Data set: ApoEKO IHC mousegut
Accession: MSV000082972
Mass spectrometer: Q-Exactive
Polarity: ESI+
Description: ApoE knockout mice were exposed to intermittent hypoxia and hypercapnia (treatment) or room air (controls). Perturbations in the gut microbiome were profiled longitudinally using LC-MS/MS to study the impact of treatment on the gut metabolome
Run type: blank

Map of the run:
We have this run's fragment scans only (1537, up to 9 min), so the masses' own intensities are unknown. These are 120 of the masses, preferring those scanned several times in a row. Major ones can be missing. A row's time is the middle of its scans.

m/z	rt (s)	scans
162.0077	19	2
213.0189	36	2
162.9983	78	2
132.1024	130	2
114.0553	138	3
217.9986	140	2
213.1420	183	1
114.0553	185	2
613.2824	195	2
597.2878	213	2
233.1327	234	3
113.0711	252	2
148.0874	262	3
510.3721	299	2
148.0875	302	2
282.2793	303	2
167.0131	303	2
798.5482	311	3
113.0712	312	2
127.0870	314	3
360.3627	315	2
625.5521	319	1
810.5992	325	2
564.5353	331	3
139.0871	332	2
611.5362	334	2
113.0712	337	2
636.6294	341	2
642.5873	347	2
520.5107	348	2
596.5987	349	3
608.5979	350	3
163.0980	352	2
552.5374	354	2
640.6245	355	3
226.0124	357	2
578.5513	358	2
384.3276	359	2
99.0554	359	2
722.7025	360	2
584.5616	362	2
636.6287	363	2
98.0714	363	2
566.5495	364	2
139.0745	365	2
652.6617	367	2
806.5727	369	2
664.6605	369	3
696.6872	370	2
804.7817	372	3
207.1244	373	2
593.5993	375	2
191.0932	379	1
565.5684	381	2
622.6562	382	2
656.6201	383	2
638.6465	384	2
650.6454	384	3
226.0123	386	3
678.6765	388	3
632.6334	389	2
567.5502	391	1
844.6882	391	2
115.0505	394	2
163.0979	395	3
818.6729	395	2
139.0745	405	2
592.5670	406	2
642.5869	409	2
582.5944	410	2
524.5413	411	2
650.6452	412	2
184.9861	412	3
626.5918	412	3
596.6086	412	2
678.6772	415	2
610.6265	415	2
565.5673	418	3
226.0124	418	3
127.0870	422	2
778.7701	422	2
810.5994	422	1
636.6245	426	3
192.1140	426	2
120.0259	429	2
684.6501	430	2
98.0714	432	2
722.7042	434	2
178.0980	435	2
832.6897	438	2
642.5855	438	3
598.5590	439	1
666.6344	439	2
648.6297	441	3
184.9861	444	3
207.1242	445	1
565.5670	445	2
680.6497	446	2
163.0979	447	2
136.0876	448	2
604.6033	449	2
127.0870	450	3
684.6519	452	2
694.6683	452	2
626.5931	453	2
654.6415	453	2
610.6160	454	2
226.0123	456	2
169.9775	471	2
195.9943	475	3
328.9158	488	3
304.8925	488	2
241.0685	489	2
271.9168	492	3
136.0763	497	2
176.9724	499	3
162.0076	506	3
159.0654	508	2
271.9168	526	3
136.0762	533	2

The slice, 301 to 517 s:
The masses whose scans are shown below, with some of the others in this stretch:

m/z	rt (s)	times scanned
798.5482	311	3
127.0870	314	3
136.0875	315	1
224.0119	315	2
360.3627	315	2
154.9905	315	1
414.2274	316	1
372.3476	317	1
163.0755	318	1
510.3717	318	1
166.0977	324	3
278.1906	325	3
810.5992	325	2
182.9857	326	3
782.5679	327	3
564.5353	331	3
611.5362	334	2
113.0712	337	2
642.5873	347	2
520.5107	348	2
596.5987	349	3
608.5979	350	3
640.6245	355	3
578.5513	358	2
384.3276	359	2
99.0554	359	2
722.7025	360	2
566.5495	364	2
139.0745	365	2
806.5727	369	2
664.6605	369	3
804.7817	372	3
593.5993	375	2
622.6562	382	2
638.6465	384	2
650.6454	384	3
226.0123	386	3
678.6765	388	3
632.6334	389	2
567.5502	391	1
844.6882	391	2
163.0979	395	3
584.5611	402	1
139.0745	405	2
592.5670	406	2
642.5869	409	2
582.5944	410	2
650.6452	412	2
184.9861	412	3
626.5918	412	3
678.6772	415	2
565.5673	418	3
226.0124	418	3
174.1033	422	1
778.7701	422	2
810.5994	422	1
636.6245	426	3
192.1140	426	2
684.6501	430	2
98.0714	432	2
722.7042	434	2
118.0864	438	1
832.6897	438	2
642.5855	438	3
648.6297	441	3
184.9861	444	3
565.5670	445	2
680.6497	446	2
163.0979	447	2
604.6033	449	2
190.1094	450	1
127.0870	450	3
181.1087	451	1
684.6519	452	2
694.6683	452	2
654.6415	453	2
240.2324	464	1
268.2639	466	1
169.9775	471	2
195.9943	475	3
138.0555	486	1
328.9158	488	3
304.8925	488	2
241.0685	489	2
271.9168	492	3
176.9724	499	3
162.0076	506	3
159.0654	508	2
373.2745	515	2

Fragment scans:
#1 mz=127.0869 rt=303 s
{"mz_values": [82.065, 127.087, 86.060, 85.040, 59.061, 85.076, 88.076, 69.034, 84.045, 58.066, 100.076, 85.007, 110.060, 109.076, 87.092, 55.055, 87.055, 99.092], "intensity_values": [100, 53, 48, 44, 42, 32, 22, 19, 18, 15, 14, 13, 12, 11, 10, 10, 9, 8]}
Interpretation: Assigned product ions: 88.076 C4H10NO+, 86.060 C4H8NO+, 85.076 C4H9N2+, 85.040 C3H5N2O+, 82.065 C5H8N+, 59.061 C2H7N2+. Ion formula C6H11N2O+; adduct and structure open.

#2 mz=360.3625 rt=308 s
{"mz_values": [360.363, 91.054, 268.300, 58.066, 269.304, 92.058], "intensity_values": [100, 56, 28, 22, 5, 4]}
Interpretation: Fragments: 268.300 C18H38N+, 91.054 C7H7+, 58.066 C3H8N+. [M]+ of C25H46N: Cetalkonium, CCCCCCCCCCCCCCCC[N+](C)(C)Cc1ccccc1, or an isomer much like it. Likely class: Benzene and substituted derivatives.

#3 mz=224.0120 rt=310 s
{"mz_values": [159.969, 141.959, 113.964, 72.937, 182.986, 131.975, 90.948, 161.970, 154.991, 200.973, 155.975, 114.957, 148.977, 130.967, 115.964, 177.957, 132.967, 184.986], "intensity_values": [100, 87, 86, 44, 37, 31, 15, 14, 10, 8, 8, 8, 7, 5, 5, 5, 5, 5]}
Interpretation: Reads as inorganic or metal-containing ion.

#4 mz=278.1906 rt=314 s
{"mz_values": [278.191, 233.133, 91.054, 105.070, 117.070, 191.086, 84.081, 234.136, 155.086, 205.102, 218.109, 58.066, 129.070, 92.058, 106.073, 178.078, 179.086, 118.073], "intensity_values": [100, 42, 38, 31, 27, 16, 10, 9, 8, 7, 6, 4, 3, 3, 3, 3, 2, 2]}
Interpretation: Peaks explained: 233.133 C18H17+, 91.054 C7H7+. Ion formula C20H24N+; adduct and structure open. Likely class: Dibenzocycloheptenes.

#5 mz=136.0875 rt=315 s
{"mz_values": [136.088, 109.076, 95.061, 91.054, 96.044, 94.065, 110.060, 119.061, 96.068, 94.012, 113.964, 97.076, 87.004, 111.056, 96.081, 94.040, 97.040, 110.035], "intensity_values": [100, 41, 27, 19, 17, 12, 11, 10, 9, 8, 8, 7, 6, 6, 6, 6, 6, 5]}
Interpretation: Peaks explained: 109.076 C6H9N2+, 95.061 C5H7N2+, 94.065 C6H8N+. Ion formula C7H10N3+; adduct and structure open.

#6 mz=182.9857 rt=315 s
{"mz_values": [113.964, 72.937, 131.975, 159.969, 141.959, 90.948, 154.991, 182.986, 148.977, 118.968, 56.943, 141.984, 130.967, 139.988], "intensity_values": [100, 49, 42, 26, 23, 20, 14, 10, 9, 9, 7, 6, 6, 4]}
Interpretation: Reads as inorganic or metal-containing ion.

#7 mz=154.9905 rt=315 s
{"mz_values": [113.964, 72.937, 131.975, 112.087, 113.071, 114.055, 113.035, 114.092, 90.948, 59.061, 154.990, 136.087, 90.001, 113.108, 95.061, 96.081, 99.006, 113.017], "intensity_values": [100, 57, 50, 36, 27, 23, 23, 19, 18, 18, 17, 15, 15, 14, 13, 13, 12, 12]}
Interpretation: Probably not a sample metabolite as such: iron adduct ion, FeC4H7N2O+.

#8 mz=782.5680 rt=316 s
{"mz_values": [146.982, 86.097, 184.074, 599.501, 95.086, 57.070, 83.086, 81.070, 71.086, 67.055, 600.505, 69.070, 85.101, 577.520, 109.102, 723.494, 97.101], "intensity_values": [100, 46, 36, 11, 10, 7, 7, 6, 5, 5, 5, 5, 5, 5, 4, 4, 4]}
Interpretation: Assigned product ions: 599.501 C37H68NaO4+, 146.982 C2H5NaO4P+, 95.086 C7H11+, 86.097 C5H12N+. Lipid PC 34:1 (C42H82NO8P, [M+Na]+); chains and positions are not fixed.

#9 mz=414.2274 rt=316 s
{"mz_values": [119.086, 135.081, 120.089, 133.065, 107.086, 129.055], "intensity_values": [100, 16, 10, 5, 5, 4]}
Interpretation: Assigned ions: 135.081 C9H11O+, 133.065 C9H9O+, 129.055 C6H9O3+, 119.086 C9H11+, 107.086 C8H11+. Ion C24H32NO5+, likely [M+NH4]+ of C24H28O5; structure open.

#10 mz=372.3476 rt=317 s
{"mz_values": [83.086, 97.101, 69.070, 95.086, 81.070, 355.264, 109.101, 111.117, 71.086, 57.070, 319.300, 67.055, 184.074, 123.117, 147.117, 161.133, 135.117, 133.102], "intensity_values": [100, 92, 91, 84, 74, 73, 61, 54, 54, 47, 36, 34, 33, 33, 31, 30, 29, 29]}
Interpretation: Assigned product ions: 97.101 C7H13+, 83.086 C6H11+, 69.070 C5H9+. Level 4: C22H45NO3 | [M+H]+.

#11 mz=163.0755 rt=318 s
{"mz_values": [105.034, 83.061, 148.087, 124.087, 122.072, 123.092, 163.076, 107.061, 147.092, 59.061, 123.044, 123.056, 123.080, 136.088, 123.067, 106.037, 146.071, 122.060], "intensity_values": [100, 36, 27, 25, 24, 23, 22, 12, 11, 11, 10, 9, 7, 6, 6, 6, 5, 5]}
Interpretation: Assigned ions: 123.044 C7H7O2+, 105.034 C7H5O+. Ion formula C10H11O2+; adduct and structure open.

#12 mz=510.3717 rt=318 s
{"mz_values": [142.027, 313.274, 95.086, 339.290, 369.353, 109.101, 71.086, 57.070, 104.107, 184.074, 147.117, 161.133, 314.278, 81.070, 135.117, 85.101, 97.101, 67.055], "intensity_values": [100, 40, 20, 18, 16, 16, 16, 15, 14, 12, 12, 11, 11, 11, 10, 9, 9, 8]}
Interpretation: Neutral losses: C2H8NO4P to 369.353. Fragments: 369.353 C27H45+, 142.027 C2H9NO4P+, 109.101 C8H13+, 95.086 C7H11+, 71.086 C5H11+, 57.070 C4H9+. Best ion formula, uncertain: C29H53NO4P+.

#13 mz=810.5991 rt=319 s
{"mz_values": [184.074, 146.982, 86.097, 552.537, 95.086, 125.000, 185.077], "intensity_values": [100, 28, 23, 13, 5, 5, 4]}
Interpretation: Assigned product ions: 552.537 C35H70NO3+, 184.074 C5H15NO4P+, 86.097 C5H12N+. Ion C46H85NO8P+, likely [M+H]+ of C46H84NO8P; structure open. Likely class: Glycerophospholipids.

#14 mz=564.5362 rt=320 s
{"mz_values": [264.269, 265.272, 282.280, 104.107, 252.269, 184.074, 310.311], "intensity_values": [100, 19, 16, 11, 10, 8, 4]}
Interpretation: Peaks explained: 282.280 C18H36NO+, 264.269 C18H34N+, 252.269 C17H34N+. Level 3: Cer 18:1;O2/18:1 | C36H69NO3 | [M+H]+.

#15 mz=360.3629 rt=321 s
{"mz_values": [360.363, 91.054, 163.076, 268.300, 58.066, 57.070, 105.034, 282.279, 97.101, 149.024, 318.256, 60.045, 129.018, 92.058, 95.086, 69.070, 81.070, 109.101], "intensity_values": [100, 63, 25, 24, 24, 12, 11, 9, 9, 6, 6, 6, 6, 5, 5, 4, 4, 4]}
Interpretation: Peaks explained: 268.300 C18H38N+, 97.101 C7H13+, 95.086 C7H11+, 91.054 C7H7+, 58.066 C3H8N+, 57.070 C4H9+. [M]+ of C25H46N: Cetalkonium, CCCCCCCCCCCCCCCC[N+](C)(C)Cc1ccccc1, or an isomer much like it. Likely class: Benzene and substituted derivatives.
Possible structures for C25H46N [M]+ (probability): 0.47 Cetalkonium, CCCCCCCCCCCCCCCC[N+](C)(C)Cc1ccccc1; 0.53 not listed

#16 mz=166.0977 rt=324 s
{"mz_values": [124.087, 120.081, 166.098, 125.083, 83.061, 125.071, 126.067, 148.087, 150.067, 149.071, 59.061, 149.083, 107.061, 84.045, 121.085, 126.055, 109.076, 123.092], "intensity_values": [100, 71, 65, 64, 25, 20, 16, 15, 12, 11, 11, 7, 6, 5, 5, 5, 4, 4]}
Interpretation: Fragment formulas: 125.071 C6H9N2O+, 124.087 C6H10N3+, 83.061 C4H7N2+. Ion formula C8H12N3O+; adduct and structure open.

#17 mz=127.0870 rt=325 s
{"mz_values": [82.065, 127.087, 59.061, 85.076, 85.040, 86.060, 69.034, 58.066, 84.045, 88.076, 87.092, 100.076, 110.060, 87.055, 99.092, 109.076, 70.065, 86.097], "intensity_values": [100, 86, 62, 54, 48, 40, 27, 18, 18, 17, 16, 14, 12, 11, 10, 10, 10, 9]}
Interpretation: Assigned ions: 82.065 C5H8N+, 59.061 C2H7N2+. Ion formula C6H11N2O+; adduct and structure open.

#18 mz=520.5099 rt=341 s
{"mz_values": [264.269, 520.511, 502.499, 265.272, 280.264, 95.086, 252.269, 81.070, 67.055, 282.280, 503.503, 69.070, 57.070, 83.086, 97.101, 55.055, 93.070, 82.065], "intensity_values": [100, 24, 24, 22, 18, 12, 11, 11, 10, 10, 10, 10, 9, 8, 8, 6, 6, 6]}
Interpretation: Peaks explained: 502.499 C34H64NO+, 264.269 C18H34N+. The fragments point to ceramide: Cer 18:1;O2/16:0, C34H67NO3, [M+H-H2O]+.

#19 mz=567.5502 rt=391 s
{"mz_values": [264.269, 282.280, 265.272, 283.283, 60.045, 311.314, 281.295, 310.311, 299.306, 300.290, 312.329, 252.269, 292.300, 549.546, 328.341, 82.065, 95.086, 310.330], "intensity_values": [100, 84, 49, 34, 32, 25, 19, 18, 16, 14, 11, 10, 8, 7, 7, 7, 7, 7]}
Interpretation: By mass alone: 95.086 C7H11+, 82.065 C5H8N+, 60.045 C2H6NO+.

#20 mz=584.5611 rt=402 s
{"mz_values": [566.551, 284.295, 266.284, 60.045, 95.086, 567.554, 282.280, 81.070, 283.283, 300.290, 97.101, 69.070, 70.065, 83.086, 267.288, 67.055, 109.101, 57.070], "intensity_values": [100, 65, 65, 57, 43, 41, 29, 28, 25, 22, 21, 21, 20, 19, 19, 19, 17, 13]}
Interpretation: Neutral losses: H2O to 566.551. Ion C36H74NO4+, likely [M+H]+ of C36H73NO4; structure open. Likely class: Sphingolipids.

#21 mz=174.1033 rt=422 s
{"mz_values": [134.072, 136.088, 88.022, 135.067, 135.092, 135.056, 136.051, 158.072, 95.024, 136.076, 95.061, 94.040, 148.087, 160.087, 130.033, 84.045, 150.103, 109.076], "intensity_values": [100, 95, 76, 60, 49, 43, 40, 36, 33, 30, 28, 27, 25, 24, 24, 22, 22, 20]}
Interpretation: Best ion formula, uncertain: C10H12N3+. The call may need more than this one scan.

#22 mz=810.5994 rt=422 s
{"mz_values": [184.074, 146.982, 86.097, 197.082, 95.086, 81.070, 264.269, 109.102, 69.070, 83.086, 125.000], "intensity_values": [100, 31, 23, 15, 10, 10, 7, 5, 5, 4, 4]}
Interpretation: Fragment formulas: 197.082 C10H13O4+, 184.074 C5H15NO4P+, 95.086 C7H11+, 86.097 C5H12N+. Ion C46H85NO8P+, likely [M+H]+ of C46H84NO8P; structure open. Likely class: Glycerophospholipids.

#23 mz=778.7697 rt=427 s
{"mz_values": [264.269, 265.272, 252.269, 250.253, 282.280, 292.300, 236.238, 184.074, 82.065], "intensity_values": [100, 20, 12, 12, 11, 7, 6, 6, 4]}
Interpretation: Fragment formulas: 292.300 C20H38N+, 282.280 C18H36NO+, 264.269 C18H34N+, 252.269 C17H34N+, 250.253 C17H32N+, 236.238 C16H30N+. Best ion formula, uncertain: C50H100NO4+.

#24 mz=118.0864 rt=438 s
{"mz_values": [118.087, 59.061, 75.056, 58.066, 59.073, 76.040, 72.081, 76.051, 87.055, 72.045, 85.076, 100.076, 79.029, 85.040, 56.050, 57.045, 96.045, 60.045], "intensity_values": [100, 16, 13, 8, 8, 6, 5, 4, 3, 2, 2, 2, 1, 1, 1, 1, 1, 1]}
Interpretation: Neutral losses: C3H6 to 76.040, CH2O2 to 72.081, C2H6O to 72.045, C2H4O2 to 58.066. Assigned ions: 76.040 C2H6NO2+, 72.081 C4H10N+, 72.045 C3H6NO+, 58.066 C3H8N+. Ion formula C5H12NO2+; adduct and structure open.

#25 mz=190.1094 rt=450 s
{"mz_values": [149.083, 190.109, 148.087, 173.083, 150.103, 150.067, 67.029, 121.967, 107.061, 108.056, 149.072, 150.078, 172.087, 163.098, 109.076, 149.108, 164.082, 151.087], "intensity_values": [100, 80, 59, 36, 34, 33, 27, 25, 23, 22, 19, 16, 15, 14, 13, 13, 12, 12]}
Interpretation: Assigned ions: 173.083 C9H9N4+, 149.083 C7H9N4+, 148.087 C8H10N3+. Ion formula C9H12N5+; adduct and structure open.

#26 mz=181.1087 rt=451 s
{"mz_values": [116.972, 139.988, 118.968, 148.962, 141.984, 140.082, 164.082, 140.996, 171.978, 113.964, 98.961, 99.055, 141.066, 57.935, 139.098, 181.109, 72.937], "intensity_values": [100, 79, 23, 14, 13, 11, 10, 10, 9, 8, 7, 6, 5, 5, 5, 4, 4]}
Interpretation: Neutral losses: NH3 to 164.082. Best ion formula, uncertain: C8H13N4O+. This ion alone may not settle the call. Much of the strong signal is not assigned to this ion.

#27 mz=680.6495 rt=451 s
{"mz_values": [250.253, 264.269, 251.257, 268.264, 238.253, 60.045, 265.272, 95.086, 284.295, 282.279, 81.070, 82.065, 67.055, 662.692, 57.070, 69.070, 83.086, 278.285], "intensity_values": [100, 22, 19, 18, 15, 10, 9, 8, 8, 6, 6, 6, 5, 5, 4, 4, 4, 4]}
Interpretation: By mass alone: 95.086 C7H11+, 82.065 C5H8N+, 81.070 C6H9+, 67.055 C5H7+, 60.045 C2H6NO+. Tentative formulas, best first: C45H82N3O+, score 0.12.

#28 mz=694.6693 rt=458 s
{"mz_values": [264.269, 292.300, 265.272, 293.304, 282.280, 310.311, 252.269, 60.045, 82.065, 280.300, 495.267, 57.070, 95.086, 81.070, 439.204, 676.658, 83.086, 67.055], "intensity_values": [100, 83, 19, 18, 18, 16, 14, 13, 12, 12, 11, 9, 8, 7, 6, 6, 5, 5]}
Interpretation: Ion C44H88NO4+, likely [M+H]+ of C44H87NO4; structure open. Likely class: Sphingolipids.

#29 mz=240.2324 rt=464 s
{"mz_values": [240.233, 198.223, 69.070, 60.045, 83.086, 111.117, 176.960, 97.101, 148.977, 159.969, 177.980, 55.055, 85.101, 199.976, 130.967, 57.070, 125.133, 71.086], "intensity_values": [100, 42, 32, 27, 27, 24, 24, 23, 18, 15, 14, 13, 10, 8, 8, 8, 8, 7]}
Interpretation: Ion formula C15H30NO+; adduct and structure open.

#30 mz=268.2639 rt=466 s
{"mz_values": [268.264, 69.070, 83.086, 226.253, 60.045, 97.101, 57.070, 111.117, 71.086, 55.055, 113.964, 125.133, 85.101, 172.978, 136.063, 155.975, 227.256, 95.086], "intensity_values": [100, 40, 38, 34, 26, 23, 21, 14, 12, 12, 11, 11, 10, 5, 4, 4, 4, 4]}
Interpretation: Neutral losses: C2H2O to 226.253. Best ion formula, uncertain: C17H34NO+.

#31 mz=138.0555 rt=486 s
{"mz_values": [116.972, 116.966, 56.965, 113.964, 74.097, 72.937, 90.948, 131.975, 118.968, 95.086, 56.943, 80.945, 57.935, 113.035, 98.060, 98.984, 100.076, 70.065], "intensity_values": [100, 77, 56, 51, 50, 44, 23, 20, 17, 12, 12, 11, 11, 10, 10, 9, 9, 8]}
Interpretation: Ion formula C7H8NO2+; adduct and structure open. May be an in-source fragment. Much of the strong signal is not assigned to this ion.

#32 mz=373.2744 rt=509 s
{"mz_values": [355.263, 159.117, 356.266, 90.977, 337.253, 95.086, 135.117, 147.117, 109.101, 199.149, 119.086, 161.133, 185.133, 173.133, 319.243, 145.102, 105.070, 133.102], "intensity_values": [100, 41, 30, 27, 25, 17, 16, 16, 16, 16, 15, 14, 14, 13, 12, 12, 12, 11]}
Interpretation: Assigned product ions: 355.263 C24H35O2+, 337.253 C24H33O+, 159.117 C12H15+, 147.117 C11H15+, 135.117 C10H15+, 95.086 C7H11+. Ion formula C24H37O3+; adduct and structure open. Likely class: Steroids and steroid derivatives.

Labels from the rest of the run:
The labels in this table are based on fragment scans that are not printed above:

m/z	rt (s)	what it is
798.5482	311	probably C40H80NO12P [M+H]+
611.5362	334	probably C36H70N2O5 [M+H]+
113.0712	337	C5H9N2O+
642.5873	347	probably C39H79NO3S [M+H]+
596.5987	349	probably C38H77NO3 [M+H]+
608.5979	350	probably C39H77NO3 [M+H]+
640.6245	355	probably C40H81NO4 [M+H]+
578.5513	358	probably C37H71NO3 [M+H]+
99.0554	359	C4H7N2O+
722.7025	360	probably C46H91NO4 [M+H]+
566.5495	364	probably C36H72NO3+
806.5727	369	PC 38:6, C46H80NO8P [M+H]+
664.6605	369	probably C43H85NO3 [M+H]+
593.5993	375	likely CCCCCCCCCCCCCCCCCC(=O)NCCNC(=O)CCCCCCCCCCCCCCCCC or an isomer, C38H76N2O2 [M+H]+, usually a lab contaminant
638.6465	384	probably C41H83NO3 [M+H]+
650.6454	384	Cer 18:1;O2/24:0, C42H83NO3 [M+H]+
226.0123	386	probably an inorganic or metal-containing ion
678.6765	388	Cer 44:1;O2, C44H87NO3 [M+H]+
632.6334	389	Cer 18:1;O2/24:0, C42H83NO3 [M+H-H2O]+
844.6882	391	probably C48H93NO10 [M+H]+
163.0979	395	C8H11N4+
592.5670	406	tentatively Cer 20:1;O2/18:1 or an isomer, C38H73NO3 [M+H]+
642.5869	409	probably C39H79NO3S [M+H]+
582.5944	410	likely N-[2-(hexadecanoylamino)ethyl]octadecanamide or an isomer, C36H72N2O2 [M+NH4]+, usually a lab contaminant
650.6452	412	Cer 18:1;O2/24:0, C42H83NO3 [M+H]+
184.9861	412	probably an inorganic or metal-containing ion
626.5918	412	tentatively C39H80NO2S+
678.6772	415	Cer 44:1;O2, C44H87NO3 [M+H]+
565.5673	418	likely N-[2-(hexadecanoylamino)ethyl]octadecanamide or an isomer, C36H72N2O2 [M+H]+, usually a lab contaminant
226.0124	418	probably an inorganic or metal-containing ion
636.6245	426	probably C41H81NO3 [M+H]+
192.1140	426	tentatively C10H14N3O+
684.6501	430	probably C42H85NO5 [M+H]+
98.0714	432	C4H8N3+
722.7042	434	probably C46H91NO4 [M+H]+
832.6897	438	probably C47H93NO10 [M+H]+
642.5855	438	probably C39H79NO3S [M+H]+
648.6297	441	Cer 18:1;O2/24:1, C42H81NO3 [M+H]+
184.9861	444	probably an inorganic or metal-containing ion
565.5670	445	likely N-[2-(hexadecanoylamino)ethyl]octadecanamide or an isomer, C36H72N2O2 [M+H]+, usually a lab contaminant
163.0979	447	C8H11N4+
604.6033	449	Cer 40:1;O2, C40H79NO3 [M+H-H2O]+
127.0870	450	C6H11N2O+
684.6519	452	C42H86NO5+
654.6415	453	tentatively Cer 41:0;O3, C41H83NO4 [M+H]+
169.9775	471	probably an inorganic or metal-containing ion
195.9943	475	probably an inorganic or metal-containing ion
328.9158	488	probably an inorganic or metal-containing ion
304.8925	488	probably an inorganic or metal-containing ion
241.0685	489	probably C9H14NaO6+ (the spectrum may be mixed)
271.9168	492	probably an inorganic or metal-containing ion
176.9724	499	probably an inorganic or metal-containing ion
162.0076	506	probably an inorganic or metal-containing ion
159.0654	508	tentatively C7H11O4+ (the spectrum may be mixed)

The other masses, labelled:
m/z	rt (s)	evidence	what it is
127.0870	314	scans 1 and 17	C6H11N2O+
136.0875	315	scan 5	C7H10N3+
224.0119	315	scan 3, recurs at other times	probably an inorganic or metal-containing ion (perhaps background, or a peak's tail)
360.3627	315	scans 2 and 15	Cetalkonium or an isomer, C25H46N [M]+, usually a lab contaminant
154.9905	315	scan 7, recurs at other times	probably an iron adduct ion (perhaps background, or a peak's tail)
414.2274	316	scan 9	probably C24H28O5 [M+NH4]+
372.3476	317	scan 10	probably C22H45NO3 [M+H]+
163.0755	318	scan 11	probably C10H11O2+
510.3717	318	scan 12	tentatively C29H53NO4P+
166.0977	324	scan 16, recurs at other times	C8H12N3O+ (perhaps background, or a peak's tail)
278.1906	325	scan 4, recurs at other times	C20H24N+ (perhaps background, or a peak's tail)
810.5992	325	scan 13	probably C46H84NO8P [M+H]+
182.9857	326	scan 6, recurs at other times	probably an inorganic or metal-containing ion (perhaps background, or a peak's tail)
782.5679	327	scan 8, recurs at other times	PC 34:1, C42H82NO8P [M+Na]+ (perhaps background, or a peak's tail)
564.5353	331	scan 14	Cer 18:1;O2/18:1, C36H69NO3 [M+H]+
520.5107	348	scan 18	Cer 18:1;O2/16:0, C34H67NO3 [M+H-H2O]+
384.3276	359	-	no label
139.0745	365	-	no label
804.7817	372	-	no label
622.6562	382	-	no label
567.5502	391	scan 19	no label
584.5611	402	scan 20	probably C36H73NO4 [M+H]+
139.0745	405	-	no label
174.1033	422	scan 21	tentatively C10H12N3+
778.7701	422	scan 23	tentatively C50H100NO4+
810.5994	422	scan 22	probably C46H84NO8P [M+H]+
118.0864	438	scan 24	probably C5H12NO2+
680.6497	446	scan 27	no label
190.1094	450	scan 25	C9H12N5+
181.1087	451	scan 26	tentatively C8H13N4O+ (the spectrum may be mixed)
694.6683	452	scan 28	probably C44H87NO4 [M+H]+
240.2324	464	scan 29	C15H30NO+
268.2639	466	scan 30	tentatively C17H34NO+
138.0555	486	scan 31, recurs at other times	probably C7H8NO2+ (the spectrum may be mixed) (perhaps background, or a peak's tail)
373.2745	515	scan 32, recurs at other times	C24H37O3+ (perhaps background, or a peak's tail)